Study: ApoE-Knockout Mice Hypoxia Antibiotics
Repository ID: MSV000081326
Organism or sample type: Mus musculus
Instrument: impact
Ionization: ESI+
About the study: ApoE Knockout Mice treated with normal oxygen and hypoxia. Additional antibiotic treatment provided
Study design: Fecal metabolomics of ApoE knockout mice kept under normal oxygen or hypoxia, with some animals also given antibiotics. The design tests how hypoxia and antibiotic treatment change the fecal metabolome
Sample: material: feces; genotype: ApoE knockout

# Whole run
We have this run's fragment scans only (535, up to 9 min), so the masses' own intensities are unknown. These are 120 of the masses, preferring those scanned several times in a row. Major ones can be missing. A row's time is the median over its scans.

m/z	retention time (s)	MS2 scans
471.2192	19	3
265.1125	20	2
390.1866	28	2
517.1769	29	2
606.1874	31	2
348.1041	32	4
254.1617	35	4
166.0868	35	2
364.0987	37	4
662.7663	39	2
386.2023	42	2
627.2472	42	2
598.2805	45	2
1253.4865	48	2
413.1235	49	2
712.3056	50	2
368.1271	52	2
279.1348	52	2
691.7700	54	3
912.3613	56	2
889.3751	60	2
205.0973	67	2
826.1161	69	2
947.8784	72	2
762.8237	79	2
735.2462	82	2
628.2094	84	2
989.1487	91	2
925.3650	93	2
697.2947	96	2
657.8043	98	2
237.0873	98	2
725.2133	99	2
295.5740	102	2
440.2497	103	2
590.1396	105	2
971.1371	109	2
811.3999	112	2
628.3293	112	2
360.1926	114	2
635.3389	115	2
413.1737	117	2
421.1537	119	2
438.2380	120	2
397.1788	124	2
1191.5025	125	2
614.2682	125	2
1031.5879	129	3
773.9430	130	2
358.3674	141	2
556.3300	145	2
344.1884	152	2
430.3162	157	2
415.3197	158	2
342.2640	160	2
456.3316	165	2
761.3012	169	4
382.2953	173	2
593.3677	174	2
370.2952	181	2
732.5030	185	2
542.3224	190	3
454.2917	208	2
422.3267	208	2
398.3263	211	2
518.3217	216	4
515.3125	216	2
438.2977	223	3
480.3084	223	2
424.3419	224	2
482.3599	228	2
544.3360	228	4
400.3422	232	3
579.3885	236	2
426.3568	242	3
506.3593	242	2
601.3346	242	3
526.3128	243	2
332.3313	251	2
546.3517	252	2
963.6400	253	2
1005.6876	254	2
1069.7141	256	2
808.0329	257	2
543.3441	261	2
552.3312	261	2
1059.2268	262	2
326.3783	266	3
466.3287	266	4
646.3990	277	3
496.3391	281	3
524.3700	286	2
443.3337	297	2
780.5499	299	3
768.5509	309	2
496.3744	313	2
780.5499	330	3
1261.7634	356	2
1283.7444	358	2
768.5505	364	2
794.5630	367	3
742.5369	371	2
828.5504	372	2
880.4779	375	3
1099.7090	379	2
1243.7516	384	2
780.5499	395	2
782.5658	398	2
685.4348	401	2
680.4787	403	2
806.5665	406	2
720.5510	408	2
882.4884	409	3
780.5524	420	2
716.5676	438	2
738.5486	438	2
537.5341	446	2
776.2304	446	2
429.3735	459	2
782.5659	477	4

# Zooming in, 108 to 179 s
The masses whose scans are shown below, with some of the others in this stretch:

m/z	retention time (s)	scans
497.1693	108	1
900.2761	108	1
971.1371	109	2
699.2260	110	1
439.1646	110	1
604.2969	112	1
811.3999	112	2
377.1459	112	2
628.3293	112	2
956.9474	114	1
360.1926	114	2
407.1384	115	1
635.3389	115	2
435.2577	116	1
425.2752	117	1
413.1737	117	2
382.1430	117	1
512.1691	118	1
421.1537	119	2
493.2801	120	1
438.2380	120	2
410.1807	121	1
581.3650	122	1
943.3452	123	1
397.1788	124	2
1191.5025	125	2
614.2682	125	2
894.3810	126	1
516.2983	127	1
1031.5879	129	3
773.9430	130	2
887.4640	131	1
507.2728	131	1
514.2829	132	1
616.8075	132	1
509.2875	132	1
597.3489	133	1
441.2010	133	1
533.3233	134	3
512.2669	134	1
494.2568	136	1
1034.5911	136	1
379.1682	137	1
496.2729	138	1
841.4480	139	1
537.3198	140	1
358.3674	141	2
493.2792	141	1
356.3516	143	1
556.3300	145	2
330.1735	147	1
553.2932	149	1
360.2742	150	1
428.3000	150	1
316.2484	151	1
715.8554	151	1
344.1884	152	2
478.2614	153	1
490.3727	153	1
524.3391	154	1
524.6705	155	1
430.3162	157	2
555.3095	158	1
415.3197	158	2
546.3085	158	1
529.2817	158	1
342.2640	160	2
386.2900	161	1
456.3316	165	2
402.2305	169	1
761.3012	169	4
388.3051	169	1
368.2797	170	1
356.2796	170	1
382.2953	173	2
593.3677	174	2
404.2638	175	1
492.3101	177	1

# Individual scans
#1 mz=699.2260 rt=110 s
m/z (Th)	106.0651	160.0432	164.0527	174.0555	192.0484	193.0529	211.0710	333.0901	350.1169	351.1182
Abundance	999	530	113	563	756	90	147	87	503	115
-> The ion is C32H39N6O8S2+. Class: Lactams.
Peak formulas, by exact mass: 211.0710 = C9H11N2O4+; 192.0484 = C10H10NOS+; 174.0555 = C10H8NO2+; 164.0527 = C9H10NS+; 160.0432 = C6H10NO2S+; 106.0651 = C7H8N+

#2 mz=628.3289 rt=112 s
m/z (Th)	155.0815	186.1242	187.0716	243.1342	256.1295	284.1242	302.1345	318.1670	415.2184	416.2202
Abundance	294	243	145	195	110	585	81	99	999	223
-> Ion C27H46N7O10+, likely [M+H]+ of C27H45N7O10; structure open.
Candidates for C27H45N7O10 [M+H]+, with the chance of each: CCC(C)C(NC(=O)C(CCC(=O)O)NC(=O)CNC(=O)C1CCCN1C(=O)C(NC(=O)C(N)CC(N)=O)C(C)C)C(=O)O (in silico) (0.08); CC(C)CC(NC(=O)C(CCC(=O)O)NC(=O)CNC(=O)C1CCCN1C(=O)C(NC(=O)C(N)CC(N)=O)C(C)C)C(=O)O (in silico) (0.03); other (0.89)
Peak formulas, by exact mass: 415.2184 = C18H31N4O7+; 186.1242 = C8H16N3O2+; 155.0815 = C7H11N2O2+

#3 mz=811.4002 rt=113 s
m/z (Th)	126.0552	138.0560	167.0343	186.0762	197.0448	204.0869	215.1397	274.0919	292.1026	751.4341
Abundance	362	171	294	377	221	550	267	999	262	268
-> Fragments with one fitting formula: 126.0552 C6H8NO2+. Formula: undetermined. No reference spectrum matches.

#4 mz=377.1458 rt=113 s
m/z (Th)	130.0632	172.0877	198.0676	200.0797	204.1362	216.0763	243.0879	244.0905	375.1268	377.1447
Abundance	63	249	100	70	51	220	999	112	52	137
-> Best structure, with high confidence: Riboflavin, Cc1cc2nc3c(=O)[nH]c(=O)nc-3n(CC(O)C(O)C(O)CO)c2cc1C (C17H20N4O6, [M+H]+). Class: Pteridines and derivatives.
Candidates for C17H20N4O6 [M+H]+, with the chance of each: Riboflavin, Cc1cc2nc3c(=O)[nH]c(=O)nc-3n(CC(O)C(O)C(O)CO)c2cc1C (0.90); other (0.10)
Peak formulas, by exact mass: 377.1447 = C17H21N4O6+ precursor; 243.0879 = C12H11N4O2+ (loss of C5H10O4); 216.0763 = C11H10N3O2+ (loss of C6H11NO4); 172.0877 = C10H10N3+

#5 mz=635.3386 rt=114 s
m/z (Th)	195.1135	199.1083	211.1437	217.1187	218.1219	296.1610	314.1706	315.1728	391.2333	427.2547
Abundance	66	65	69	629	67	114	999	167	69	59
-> Ion C30H47N6O9+, likely [M+H]+ of C30H46N6O9; structure open. Class: Polypeptides.
Candidates for C30H46N6O9 [M+H]+, with the chance of each: CC(C)CC(NC(=O)C1CCCN1C(=O)C1CCC(=O)N1)C(=O)N1CCCC1C(=O)N1CCCC1C(=O)NC(C(=O)O)C(C)O (in silico) (0.13); CCC(C)C(NC(=O)C1CCCN1C(=O)C1CCC(=O)N1)C(=O)N1CCCC1C(=O)N1CCCC1C(=O)NC(C(=O)O)C(C)O (in silico) (0.03); other (0.84)
Peak formulas, by exact mass: 427.2547 = C20H35N4O6+; 314.1706 = C14H24N3O5+; 296.1610 = C14H22N3O4+; 211.1437 = C11H19N2O2+; 199.1083 = C9H15N2O3+; 195.1135 = C10H15N2O2+

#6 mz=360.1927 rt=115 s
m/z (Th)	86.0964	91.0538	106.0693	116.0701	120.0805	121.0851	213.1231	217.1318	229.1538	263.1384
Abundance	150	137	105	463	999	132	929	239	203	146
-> Ion C19H26N3O4+, likely [M+H]+ of C19H25N3O4; structure open.
Candidates for C19H25N3O4 [M+H]+, with the chance of each: Phe-Pro-Pro, NC(Cc1ccccc1)C(=O)N1CCCC1C(=O)N1CCCC1C(=O)O (0.18); Pro-Phe-Pro, O=C(NC(Cc1ccccc1)C(=O)N1CCCC1C(=O)O)C1CCCN1 (0.03); other (0.79)
Peak formulas, by exact mass: 263.1384 = C14H19N2O3+ (loss of C5H7NO); 229.1538 = C11H21N2O3+ (loss of C8H5NO); 213.1231 = C10H17N2O3+ (loss of C9H9NO); 120.0805 = C8H10N+; 116.0701 = C5H10NO2+; 91.0538 = C7H7+; 86.0964 = C5H12N+

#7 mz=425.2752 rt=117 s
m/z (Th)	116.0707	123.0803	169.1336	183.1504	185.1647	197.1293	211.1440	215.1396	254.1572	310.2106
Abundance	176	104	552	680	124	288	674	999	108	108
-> Ion C21H37N4O5+, likely [M+H]+ of C21H36N4O5; structure open.
Candidates for C21H36N4O5 [M+H]+, with the chance of each: CCC(C)C(N)C(=O)N1CCCC1C(=O)NC(C(=O)N1CCCC1C(=O)O)C(C)C (in silico) (0.07); CC(C)CC(N)C(=O)N1CCCC1C(=O)NC(C(=O)N1CCCC1C(=O)O)C(C)C (in silico) (0.06); other (0.87)
Peak formulas, by exact mass: 310.2106 = C16H28N3O3+ (loss of C5H9NO2); 215.1396 = C10H19N2O3+; 211.1440 = C11H19N2O2+; 197.1293 = C10H17N2O2+; 185.1647 = C10H21N2O+; 169.1336 = C9H17N2O+; 123.0803 = C8H11O+; 116.0707 = C5H10NO2+

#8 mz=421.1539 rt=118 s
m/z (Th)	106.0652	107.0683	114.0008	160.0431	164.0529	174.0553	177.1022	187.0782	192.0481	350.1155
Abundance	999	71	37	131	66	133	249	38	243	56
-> [M+H]+ of C19H24N4O5S; a weak lead is CC(N)C(=O)NC(C(=O)NC1C(=O)N2C1SC(C)(C)C2C(=O)O)c1ccccc1 or something close to it. Class: Peptidomimetics.
Peak formulas, by exact mass: 350.1155 = C16H20N3O4S+ (loss of C3H5NO); 192.0481 = C10H10NOS+; 177.1022 = C10H13N2O+; 174.0553 = C10H8NO2+; 164.0529 = C9H10NS+; 160.0431 = C6H10NO2S+; 106.0652 = C7H8N+

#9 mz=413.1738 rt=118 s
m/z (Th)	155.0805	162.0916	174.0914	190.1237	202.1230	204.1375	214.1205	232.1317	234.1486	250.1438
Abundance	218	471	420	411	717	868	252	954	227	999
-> Best ion formula, uncertain: C19H29N2O6S+. This scan alone may not settle the call.
Peak formulas, by exact mass: 250.1438 = C14H20NO3+ (loss of C5H9NO3S); 234.1486 = C14H20NO2+ (loss of C5H9NO4S); 204.1375 = C13H18NO+; 202.1230 = C13H16NO+; 174.0914 = C11H12NO+; 162.0916 = C10H12NO+; 155.0805 = C7H11N2O2+

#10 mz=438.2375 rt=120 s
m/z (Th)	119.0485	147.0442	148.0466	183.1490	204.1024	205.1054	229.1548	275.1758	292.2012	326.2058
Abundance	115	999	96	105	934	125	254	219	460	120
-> Tentative: Dicoumaroyl Spermidine (C25H31N3O4, [M+H]+), O=C(C=Cc1ccc(O)cc1)NCCCCNCCCNC(=O)C=Cc1ccc(O)cc1, or a close isomer. Class: Benzene and substituted derivatives.
Peak formulas, by exact mass: 292.2012 = C16H26N3O2+ (loss of C9H6O2); 275.1758 = C16H23N2O2+ (loss of C9H9NO2); 204.1024 = C12H14NO2+; 147.0442 = C9H7O2+; 119.0485 = C8H7O+

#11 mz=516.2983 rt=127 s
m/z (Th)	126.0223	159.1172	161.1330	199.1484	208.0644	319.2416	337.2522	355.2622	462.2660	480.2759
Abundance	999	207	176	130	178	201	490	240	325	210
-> The ion is C26H46NO7S+. Class: Steroids and steroid derivatives.
Peak formulas, by exact mass: 480.2759 = C26H42NO5S+ (loss of 2 H2O); 462.2660 = C26H40NO4S+ (loss of 3 H2O); 355.2622 = C24H35O2+; 337.2522 = C24H33O+; 319.2416 = C24H31+; 208.0644 = C7H14NO4S+; 199.1484 = C15H19+; 161.1330 = C12H17+; 159.1172 = C12H15+; 126.0223 = C2H8NO3S+

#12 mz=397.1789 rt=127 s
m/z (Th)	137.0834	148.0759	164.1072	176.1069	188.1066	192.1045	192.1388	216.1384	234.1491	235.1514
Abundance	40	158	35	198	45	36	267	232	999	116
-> Best ion formula, uncertain: C19H29N2O5S+.
Peak formulas, by exact mass: 234.1491 = C14H20NO2+ (loss of C5H9NO3S); 216.1384 = C14H18NO+ (loss of C5H11NO4S); 192.1388 = C12H18NO+; 188.1066 = C12H14NO+; 176.1069 = C11H14NO+; 148.0759 = C9H10NO+

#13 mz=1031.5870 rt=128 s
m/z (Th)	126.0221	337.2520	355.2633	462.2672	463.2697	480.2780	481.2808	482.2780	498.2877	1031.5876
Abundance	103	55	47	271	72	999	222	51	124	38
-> The ion is C52H91N2O14S2+. Class: Steroids and steroid derivatives.
Peak formulas, by exact mass: 1031.5876 = C52H91N2O14S2+ precursor; 355.2633 = C24H35O2+; 126.0221 = C2H8NO3S+

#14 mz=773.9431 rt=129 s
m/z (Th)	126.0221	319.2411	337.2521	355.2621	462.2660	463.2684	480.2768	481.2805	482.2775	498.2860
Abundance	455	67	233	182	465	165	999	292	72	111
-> Formula: undetermined. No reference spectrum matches.

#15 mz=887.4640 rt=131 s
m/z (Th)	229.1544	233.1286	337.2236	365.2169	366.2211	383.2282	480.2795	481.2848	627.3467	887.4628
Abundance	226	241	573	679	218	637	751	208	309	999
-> Ion C46H63N8O10+, likely [M+H]+ of C46H62N8O10; structure open. Class: Carboxylic acids and derivatives.
Candidates for C46H62N8O10 [M+H]+, with the chance of each: CCC(C)C(NC(=O)C1CCCN1C(=O)CNC(=O)C1CCCN1C(=O)C(Cc1ccccc1)NC(=O)C1CCCN1C(=O)C(N)Cc1ccc(O)cc1)C(=O)N1CCCC1C(=O)O (0.38); CC(C)CC(NC(=O)C1CCCN1C(=O)CNC(=O)C1CCCN1C(=O)C(Cc1ccccc1)NC(=O)C1CCCN1C(=O)C(N)Cc1ccc(O)cc1)C(=O)N1CCCC1C(=O)O (in silico) (0.03); other (0.59)
Peak formulas, by exact mass: 887.4628 = C46H63N8O10+ precursor; 233.1286 = C13H17N2O2+; 229.1544 = C11H21N2O3+

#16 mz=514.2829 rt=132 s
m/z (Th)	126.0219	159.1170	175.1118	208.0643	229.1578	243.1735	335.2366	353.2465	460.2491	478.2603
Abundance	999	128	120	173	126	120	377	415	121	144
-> The ion is C26H44NO7S+. Class: Steroids and steroid derivatives.
Candidates for C26H43NO7S [M+H]+, with the chance of each: 7-oxo-taurodeoxycholate, CC(CCC(=O)NCCS(=O)(=O)O)C1CCC2C3C(=O)CC4CC(O)CCC4(C)C3CC(O)C12C (0.04); CC(CCC(=O)NCCS(=O)(=O)O)C1CCC2(O)C3C(=O)CC4CC(O)CCC4(C)C3CCC12C (in silico) (0.03); CC(CCC(=O)NCCS(=O)(=O)O)C1CCC2C3C(O)C(O)C4CC(=O)CCC4(C)C3CCC12C (in silico) (0.03); other (0.90)
Peak formulas, by exact mass: 478.2603 = C26H40NO5S+ (loss of 2 H2O); 353.2465 = C24H33O2+; 335.2366 = C24H31O+; 243.1735 = C17H23O+; 229.1578 = C16H21O+; 208.0643 = C7H14NO4S+; 175.1118 = C12H15O+; 159.1170 = C12H15+; 126.0219 = C2H8NO3S+

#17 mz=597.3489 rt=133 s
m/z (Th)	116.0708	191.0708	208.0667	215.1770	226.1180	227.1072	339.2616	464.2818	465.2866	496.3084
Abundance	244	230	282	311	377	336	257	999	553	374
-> Fragments with one fitting formula: 116.0708 C5H10NO2+. Formula: undetermined. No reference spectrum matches.

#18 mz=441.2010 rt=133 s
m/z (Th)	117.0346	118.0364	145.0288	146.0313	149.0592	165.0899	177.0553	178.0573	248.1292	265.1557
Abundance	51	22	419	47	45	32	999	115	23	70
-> Tentative: Diferuloyl putrescine (C24H28N2O6, [M+H]+), COc1cc(C=CC(=O)NCCCCNC(=O)C=Cc2ccc(O)c(OC)c2)ccc1O, or a close isomer. Compound class: Benzenoids / Phenols.
Peak formulas, by exact mass: 265.1557 = C14H21N2O3+ (loss of C10H8O3); 248.1292 = C14H18NO3+ (loss of C10H11NO3); 177.0553 = C10H9O3+; 149.0592 = C9H9O2+; 145.0288 = C9H5O2+

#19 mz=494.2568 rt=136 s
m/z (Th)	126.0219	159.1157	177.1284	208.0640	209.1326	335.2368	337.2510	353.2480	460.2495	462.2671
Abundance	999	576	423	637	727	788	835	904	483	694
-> Best ion formula, uncertain: C26H40NO6S+. This ion alone may not settle the call.
Peak formulas, by exact mass: 353.2480 = C24H33O2+ (loss of C2H7NO4S); 337.2510 = C24H33O+ (loss of C2H7NO5S); 335.2368 = C24H31O+; 209.1326 = C16H17+; 208.0640 = C7H14NO4S+; 159.1157 = C12H15+; 126.0219 = C2H8NO3S+

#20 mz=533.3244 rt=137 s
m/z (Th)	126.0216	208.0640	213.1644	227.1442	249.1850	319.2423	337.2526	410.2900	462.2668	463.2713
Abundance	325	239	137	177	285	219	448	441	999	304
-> Tentative: Taurocholic acid (C26H45NO7S, [M+NH4]+), CC(CCC(O)=NCCS(=O)(=O)O)C1CCC2C3C(O)CC4CC(O)CCC4(C)C3CC(O)C12C, or a close isomer. (Lipids and lipid-like molecules / Steroids and steroid derivatives).
Peak formulas, by exact mass: 462.2668 = C26H40NO4S+; 213.1644 = C16H21+; 208.0640 = C7H14NO4S+; 126.0216 = C2H8NO3S+

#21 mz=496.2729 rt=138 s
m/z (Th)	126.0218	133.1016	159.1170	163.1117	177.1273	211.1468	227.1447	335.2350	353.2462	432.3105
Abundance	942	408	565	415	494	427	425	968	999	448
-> Level 3: C26H41NO6S | [M+H]+ | CC(CCC(=O)NCCS(=O)(=O)O)C1CCC2C3C=CC4CC(=O)CCC4(C)C3CC(O)C12C or isomer.
Peak formulas, by exact mass: 353.2462 = C24H33O2+; 335.2350 = C24H31O+; 211.1468 = C16H19+; 159.1170 = C12H15+; 133.1016 = C10H13+; 126.0218 = C2H8NO3S+

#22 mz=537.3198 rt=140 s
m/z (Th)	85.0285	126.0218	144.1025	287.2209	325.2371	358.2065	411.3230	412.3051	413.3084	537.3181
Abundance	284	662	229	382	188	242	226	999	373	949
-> Ion C25H49N2O8S+, likely [M+H]+ of C25H48N2O8S; structure open. Class: Fatty Acyls.
Candidates for C25H48N2O8S [M+H]+, with the chance of each: C[N+](C)(C)CC(CC(=O)[O-])OC(=O)CCCCCCCCCCCCCCC(=O)NCCS(=O)(=O)O (in silico) (0.22); other (0.78)
Peak formulas, by exact mass: 537.3181 = C25H49N2O8S+ precursor; 412.3051 = C23H42NO5+ (loss of C2H7NO3S); 411.3230 = C23H43N2O4+ (loss of C2H6O4S); 358.2065 = C18H32NO4S+ (loss of C7H17NO4); 325.2371 = C19H33O4+; 287.2209 = C16H31O4+; 144.1025 = C7H14NO2+; 126.0218 = C2H8NO3S+; 85.0285 = C4H5O2+

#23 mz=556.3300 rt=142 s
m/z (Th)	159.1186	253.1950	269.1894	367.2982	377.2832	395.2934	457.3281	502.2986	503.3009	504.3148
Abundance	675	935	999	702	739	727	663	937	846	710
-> Ion C29H50NO7S+, likely [M+H]+ of C29H49NO7S; structure open. Class: Steroids and steroid derivatives.
Candidates for C29H49NO7S [M+H]+, with the chance of each: CC(=CCCC(C)C1CCC2C3C(O)C(O)C4CC(O)CCC4(C)C3CCC12C)C(=O)NCCS(=O)(=O)O (in silico) (0.07); CC(CCCC(C)C1CCC2C3C(=O)CC4CC(O)CCC4(C)C3CC(O)C12C)C(=O)NCCS(=O)(=O)O (in silico) (0.03); other (0.90)
Peak formulas, by exact mass: 503.3009 = C26H47O7S+ (loss of C3H3N); 502.2986 = C29H44NO4S+ (loss of 3 H2O); 395.2934 = C27H39O2+; 377.2832 = C27H37O+; 367.2982 = C26H39O+; 269.1894 = C19H25O+; 253.1950 = C19H25+

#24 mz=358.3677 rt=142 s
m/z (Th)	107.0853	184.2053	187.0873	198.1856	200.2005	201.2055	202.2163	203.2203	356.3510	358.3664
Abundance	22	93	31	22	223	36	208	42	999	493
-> Ion C22H48NO2+, likely [M]+ of C22H48NO2; structure open.

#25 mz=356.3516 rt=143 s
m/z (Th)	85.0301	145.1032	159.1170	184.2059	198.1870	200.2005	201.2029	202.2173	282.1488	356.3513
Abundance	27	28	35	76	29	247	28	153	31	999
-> The ion is C22H46NO2+.
Peak formulas, by exact mass: 356.3513 = C22H46NO2+ precursor; 202.2173 = C12H28NO+ (loss of C10H18O); 200.2005 = C12H26NO+ (loss of C10H20O); 184.2059 = C12H26N+ (loss of C10H20O2)

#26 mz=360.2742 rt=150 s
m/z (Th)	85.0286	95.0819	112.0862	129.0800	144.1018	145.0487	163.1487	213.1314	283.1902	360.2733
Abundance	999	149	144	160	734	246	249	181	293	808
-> Fragments are those of a acylcarnitine. Mass fits CAR 12:0;O, C19H37NO5, as [M+H]+.
Peak formulas, by exact mass: 360.2733 = C19H38NO5+ precursor; 283.1902 = C16H27O4+; 163.1487 = C12H19+; 145.0487 = C6H9O4+; 144.1018 = C7H14NO2+; 85.0286 = C4H5O2+

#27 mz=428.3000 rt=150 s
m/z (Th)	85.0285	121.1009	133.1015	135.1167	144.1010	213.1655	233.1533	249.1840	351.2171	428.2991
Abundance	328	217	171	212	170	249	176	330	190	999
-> CAR 16:2;O2, C23H41NO6, [M+H]+; acylcarnitine by its class-specific fragments.
Peak formulas, by exact mass: 428.2991 = C23H42NO6+ precursor; 351.2171 = C20H31O5+; 249.1840 = C16H25O2+ (loss of C7H17NO4); 233.1533 = C15H21O2+; 144.1010 = C7H14NO2+; 135.1167 = C10H15+; 133.1015 = C10H13+; 121.1009 = C9H13+; 85.0285 = C4H5O2+

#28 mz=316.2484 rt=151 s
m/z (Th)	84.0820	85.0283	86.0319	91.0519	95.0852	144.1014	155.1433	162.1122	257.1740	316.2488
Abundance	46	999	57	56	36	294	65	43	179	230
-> Lipid: CAR 10:0 (C17H33NO4, [M+H]+).
Peak formulas, by exact mass: 316.2488 = C17H34NO4+ precursor; 257.1740 = C14H25O4+ (loss of C3H9N); 162.1122 = C7H16NO3+ (loss of C10H18O); 155.1433 = C10H19O+ (loss of C7H15NO3); 144.1014 = C7H14NO2+ (loss of C10H20O2); 85.0283 = C4H5O2+

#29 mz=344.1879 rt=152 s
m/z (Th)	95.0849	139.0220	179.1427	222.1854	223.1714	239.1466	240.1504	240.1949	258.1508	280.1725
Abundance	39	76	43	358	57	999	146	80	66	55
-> Best ion formula, uncertain: C17H30NO4S+.
Peak formulas, by exact mass: 280.1725 = C16H26NOS+ (loss of CH2O2 + H2O); 258.1508 = C13H24NO2S+ (loss of C4H6O2); 240.1949 = C14H26NO2+ (loss of C3H4O2S); 239.1466 = C14H23OS+ (loss of C3H7NO3); 222.1854 = C14H24NO+ (loss of C3H6O3S); 179.1427 = C12H19O+ (loss of C5H11NO3S); 139.0220 = C7H7OS+

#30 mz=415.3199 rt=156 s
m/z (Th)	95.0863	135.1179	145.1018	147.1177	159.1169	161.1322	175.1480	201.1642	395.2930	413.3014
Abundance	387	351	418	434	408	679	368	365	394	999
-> The ion is C27H43O3+. Class: Steroids and steroid derivatives.
Peak formulas, by exact mass: 201.1642 = C15H21+; 175.1480 = C13H19+; 161.1322 = C12H17+; 159.1169 = C12H15+; 147.1177 = C11H15+; 145.1018 = C11H13+; 95.0863 = C7H11+

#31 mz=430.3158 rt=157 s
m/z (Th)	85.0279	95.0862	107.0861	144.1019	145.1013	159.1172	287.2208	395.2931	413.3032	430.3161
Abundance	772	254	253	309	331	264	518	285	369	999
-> CAR 16:1;O2, C23H43NO6, [M+H]+; acylcarnitine by its class-specific fragments. Only the carbons, unsaturation and extra oxygens of the chain are known.
Peak formulas, by exact mass: 430.3161 = C23H44NO6+ precursor; 287.2208 = C16H31O4+ (loss of C7H13NO2); 159.1172 = C12H15+; 145.1013 = C11H13+; 144.1019 = C7H14NO2+; 107.0861 = C8H11+; 95.0862 = C7H11+; 85.0279 = C4H5O2+

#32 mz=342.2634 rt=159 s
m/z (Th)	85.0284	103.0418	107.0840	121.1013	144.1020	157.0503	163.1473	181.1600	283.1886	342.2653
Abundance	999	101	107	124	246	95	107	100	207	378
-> CAR 12:1, C19H35NO4, [M+H]+; acylcarnitine by its class-specific fragments.
Peak formulas, by exact mass: 283.1886 = C16H27O4+ (loss of C3H9N); 163.1473 = C12H19+ (loss of C7H17NO4); 157.0503 = C7H9O4+ (loss of C12H27N); 144.1020 = C7H14NO2+ (loss of C12H22O2); 121.1013 = C9H13+; 103.0418 = C7H5N+•; 85.0284 = C4H5O2+

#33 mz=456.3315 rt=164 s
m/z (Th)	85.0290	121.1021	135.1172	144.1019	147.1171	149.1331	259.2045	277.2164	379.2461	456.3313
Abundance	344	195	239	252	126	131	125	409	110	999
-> acylcarnitine; CAR 18:2;O2; C25H45NO6; [M+H]+. Only the carbons, unsaturation and extra oxygens of the chain are known.
Peak formulas, by exact mass: 456.3313 = C25H46NO6+ precursor; 379.2461 = C22H35O5+; 277.2164 = C18H29O2+ (loss of C7H17NO4); 149.1331 = C11H17+; 147.1171 = C11H15+; 144.1019 = C7H14NO2+; 135.1172 = C10H15+; 121.1021 = C9H13+; 85.0290 = C4H5O2+

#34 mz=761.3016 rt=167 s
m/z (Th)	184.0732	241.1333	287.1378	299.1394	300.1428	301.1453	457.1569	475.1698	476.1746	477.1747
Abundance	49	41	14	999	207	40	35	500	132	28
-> [M+H]+ of C39H44N4O12; a weak lead is Bilirubin glucuronide, C=CC1=C(C)C(=Cc2[nH]c(Cc3[nH]c(C=C4NC(=O)C(C)=C4C=C)c(C)c3CCC(=O)O)c(CCC(=O)OC3OC(C(=O)O)C(O)C(O)C3O)c2C)NC1=O or something close to it. Class: Tetrapyrroles and derivatives.
Candidates for C39H44N4O12 [M+H]+, with the chance of each: Bilirubin glucuronide, C=CC1=C(C)C(=Cc2[nH]c(Cc3[nH]c(C=C4NC(=O)C(C)=C4C=C)c(C)c3CCC(=O)O)c(CCC(=O)OC3OC(C(=O)O)C(O)C(O)C3O)c2C)NC1=O (0.23); mono(glucosyluronic acid)bilirubin, C=CC1=C(C)C(=Cc2[nH]c(Cc3[nH]c(C=C4NC(=O)C(C)=C4C=C)c(C)c3CCC(=O)OC3OC(C(=O)O)C(O)C(O)C3O)c(CCC(=O)O)c2C)NC1=O (0.21); C=CC1=C(C)C(=Cc2[nH]c(Cc3[nH]c(C=C4NC(=O)C(C)=C4C=C)c(C)c3CCC(=O)O)c(CCC(=O)OC3C(O)C(O)OC(C(=O)O)C3O)c2C)NC1=O (0.03); C=CC1=C(C)C(=Cc2[nH]c(Cc3[nH]c(C=C4NC(=O)C(C)=C4C=C)c(C)c3CCC(=O)O)c(CCC(=O)OC3C(O)OC(C(=O)O)C(O)C3O)c2C)NC1=O (0.03); other (0.50)
Peak formulas, by exact mass: 475.1698 = C23H27N2O9+; 299.1394 = C17H19N2O3+; 241.1333 = C15H17N2O+

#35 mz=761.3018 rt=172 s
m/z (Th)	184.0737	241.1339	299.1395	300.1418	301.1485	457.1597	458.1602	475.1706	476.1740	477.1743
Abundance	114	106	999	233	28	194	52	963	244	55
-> [M+H]+ of C39H44N4O12; a weak lead is Bilirubin glucuronide, C=CC1=C(C)C(=Cc2[nH]c(Cc3[nH]c(C=C4NC(=O)C(C)=C4C=C)c(C)c3CCC(=O)O)c(CCC(=O)OC3OC(C(=O)O)C(O)C(O)C3O)c2C)NC1=O or something close to it. Class: Tetrapyrroles and derivatives.
Candidates for C39H44N4O12 [M+H]+, with the chance of each: Bilirubin glucuronide, C=CC1=C(C)C(=Cc2[nH]c(Cc3[nH]c(C=C4NC(=O)C(C)=C4C=C)c(C)c3CCC(=O)O)c(CCC(=O)OC3OC(C(=O)O)C(O)C(O)C3O)c2C)NC1=O (0.23); mono(glucosyluronic acid)bilirubin, C=CC1=C(C)C(=Cc2[nH]c(Cc3[nH]c(C=C4NC(=O)C(C)=C4C=C)c(C)c3CCC(=O)OC3OC(C(=O)O)C(O)C(O)C3O)c(CCC(=O)O)c2C)NC1=O (0.21); C=CC1=C(C)C(=Cc2[nH]c(Cc3[nH]c(C=C4NC(=O)C(C)=C4C=C)c(C)c3CCC(=O)O)c(CCC(=O)OC3C(O)C(O)OC(C(=O)O)C3O)c2C)NC1=O (0.03); C=CC1=C(C)C(=Cc2[nH]c(Cc3[nH]c(C=C4NC(=O)C(C)=C4C=C)c(C)c3CCC(=O)O)c(CCC(=O)OC3C(O)OC(C(=O)O)C(O)C3O)c2C)NC1=O (0.03); other (0.50)
Peak formulas, by exact mass: 475.1706 = C23H27N2O9+; 457.1597 = C23H25N2O8+; 299.1395 = C17H19N2O3+; 241.1339 = C15H17N2O+

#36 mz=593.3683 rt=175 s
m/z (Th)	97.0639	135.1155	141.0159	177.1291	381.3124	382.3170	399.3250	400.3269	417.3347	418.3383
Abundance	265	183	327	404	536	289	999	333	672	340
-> The ion is C33H53O9+. This scan alone may not settle the call.

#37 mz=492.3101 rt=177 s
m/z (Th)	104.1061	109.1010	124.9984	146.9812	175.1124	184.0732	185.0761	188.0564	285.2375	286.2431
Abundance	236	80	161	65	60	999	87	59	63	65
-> Tentatively the lipid LPC 16:2 (C24H46NO7P, [M+H]+). This scan alone may not settle the call.
Peak formulas, by exact mass: 184.0732 = C5H15NO4P+; 175.1124 = C12H15O+; 109.1010 = C8H13+; 104.1061 = C5H14NO+

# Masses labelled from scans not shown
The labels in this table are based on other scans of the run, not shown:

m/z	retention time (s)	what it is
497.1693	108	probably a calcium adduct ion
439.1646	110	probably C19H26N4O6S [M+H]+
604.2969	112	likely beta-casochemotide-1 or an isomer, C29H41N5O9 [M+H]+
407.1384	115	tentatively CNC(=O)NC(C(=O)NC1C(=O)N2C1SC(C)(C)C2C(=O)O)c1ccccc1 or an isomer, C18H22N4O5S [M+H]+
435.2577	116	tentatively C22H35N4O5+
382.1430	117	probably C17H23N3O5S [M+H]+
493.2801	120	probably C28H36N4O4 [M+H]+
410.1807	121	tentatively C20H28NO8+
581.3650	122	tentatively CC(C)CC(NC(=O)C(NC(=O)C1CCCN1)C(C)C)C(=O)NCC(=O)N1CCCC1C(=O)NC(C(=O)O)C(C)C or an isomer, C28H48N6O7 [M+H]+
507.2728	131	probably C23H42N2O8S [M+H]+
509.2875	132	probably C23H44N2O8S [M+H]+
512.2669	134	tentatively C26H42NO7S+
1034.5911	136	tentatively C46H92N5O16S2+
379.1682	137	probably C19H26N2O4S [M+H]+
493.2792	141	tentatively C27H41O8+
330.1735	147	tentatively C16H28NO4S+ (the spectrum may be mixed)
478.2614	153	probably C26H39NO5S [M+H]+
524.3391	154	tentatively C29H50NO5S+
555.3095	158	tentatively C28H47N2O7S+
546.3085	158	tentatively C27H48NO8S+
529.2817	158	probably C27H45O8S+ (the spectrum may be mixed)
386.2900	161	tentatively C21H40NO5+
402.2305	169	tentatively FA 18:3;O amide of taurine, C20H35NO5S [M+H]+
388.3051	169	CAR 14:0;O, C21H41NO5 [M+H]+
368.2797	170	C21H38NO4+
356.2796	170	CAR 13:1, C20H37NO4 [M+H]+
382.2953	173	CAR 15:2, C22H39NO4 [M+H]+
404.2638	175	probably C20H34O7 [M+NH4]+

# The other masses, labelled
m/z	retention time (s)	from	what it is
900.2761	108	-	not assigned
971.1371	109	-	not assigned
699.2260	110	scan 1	C32H39N6O8S2+
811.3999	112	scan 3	not assigned
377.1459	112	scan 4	Riboflavin, C17H20N4O6 [M+H]+
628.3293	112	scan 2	probably C27H45N7O10 [M+H]+
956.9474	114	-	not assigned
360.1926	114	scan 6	probably C19H25N3O4 [M+H]+
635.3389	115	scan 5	probably C30H46N6O9 [M+H]+
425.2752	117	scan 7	probably C21H36N4O5 [M+H]+
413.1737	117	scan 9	tentatively C19H29N2O6S+
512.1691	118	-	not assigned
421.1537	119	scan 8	tentatively CC(N)C(=O)NC(C(=O)NC1C(=O)N2C1SC(C)(C)C2C(=O)O)c1ccccc1 or an isomer, C19H24N4O5S [M+H]+
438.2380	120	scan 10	tentatively Dicoumaroyl Spermidine or an isomer, C25H31N3O4 [M+H]+
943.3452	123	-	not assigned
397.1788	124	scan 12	tentatively C19H29N2O5S+
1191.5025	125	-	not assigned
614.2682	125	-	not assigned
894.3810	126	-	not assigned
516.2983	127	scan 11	C26H46NO7S+
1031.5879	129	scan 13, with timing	probably [2M+H]+ of the molecule that gives 533.3233 (tentatively Taurocholic acid or an isomer)
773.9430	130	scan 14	not assigned
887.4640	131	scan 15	probably C46H62N8O10 [M+H]+
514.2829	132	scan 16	C26H44NO7S+
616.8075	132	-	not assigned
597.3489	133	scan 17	not assigned
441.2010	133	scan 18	tentatively Diferuloyl putrescine or an isomer, C24H28N2O6 [M+H]+
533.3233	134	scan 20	tentatively Taurocholic acid or an isomer, C26H45NO7S [M+NH4]+
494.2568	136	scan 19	tentatively C26H40NO6S+
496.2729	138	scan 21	tentatively CC(CCC(=O)NCCS(=O)(=O)O)C1CCC2C3C=CC4CC(=O)CCC4(C)C3CC(O)C12C or an isomer, C26H41NO6S [M+H]+
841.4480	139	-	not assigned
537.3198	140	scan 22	probably C25H48N2O8S [M+H]+
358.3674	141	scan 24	probably C22H48NO2 [M]+
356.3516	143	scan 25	C22H46NO2+
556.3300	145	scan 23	probably C29H49NO7S [M+H]+
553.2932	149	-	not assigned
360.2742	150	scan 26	CAR 12:0;O, C19H37NO5 [M+H]+
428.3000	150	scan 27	CAR 16:2;O2, C23H41NO6 [M+H]+
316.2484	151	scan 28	CAR 10:0, C17H33NO4 [M+H]+
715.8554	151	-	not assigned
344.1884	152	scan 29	tentatively C17H30NO4S+
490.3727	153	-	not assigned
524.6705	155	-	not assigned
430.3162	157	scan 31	CAR 16:1;O2, C23H43NO6 [M+H]+
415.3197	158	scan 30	C27H43O3+
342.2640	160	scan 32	CAR 12:1, C19H35NO4 [M+H]+
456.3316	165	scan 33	CAR 18:2;O2, C25H45NO6 [M+H]+
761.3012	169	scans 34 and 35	tentatively Bilirubin glucuronide or an isomer, C39H44N4O12 [M+H]+
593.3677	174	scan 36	probably C33H53O9+
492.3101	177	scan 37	tentatively LPC 16:2, C24H46NO7P [M+H]+

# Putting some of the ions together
- At 134 s, 2 masses probably come from one molecule, tentatively Taurocholic acid or an isomer (C26H45NO7S): 533.3233 [M+NH4]+ and 1031.5879 [2M+H]+.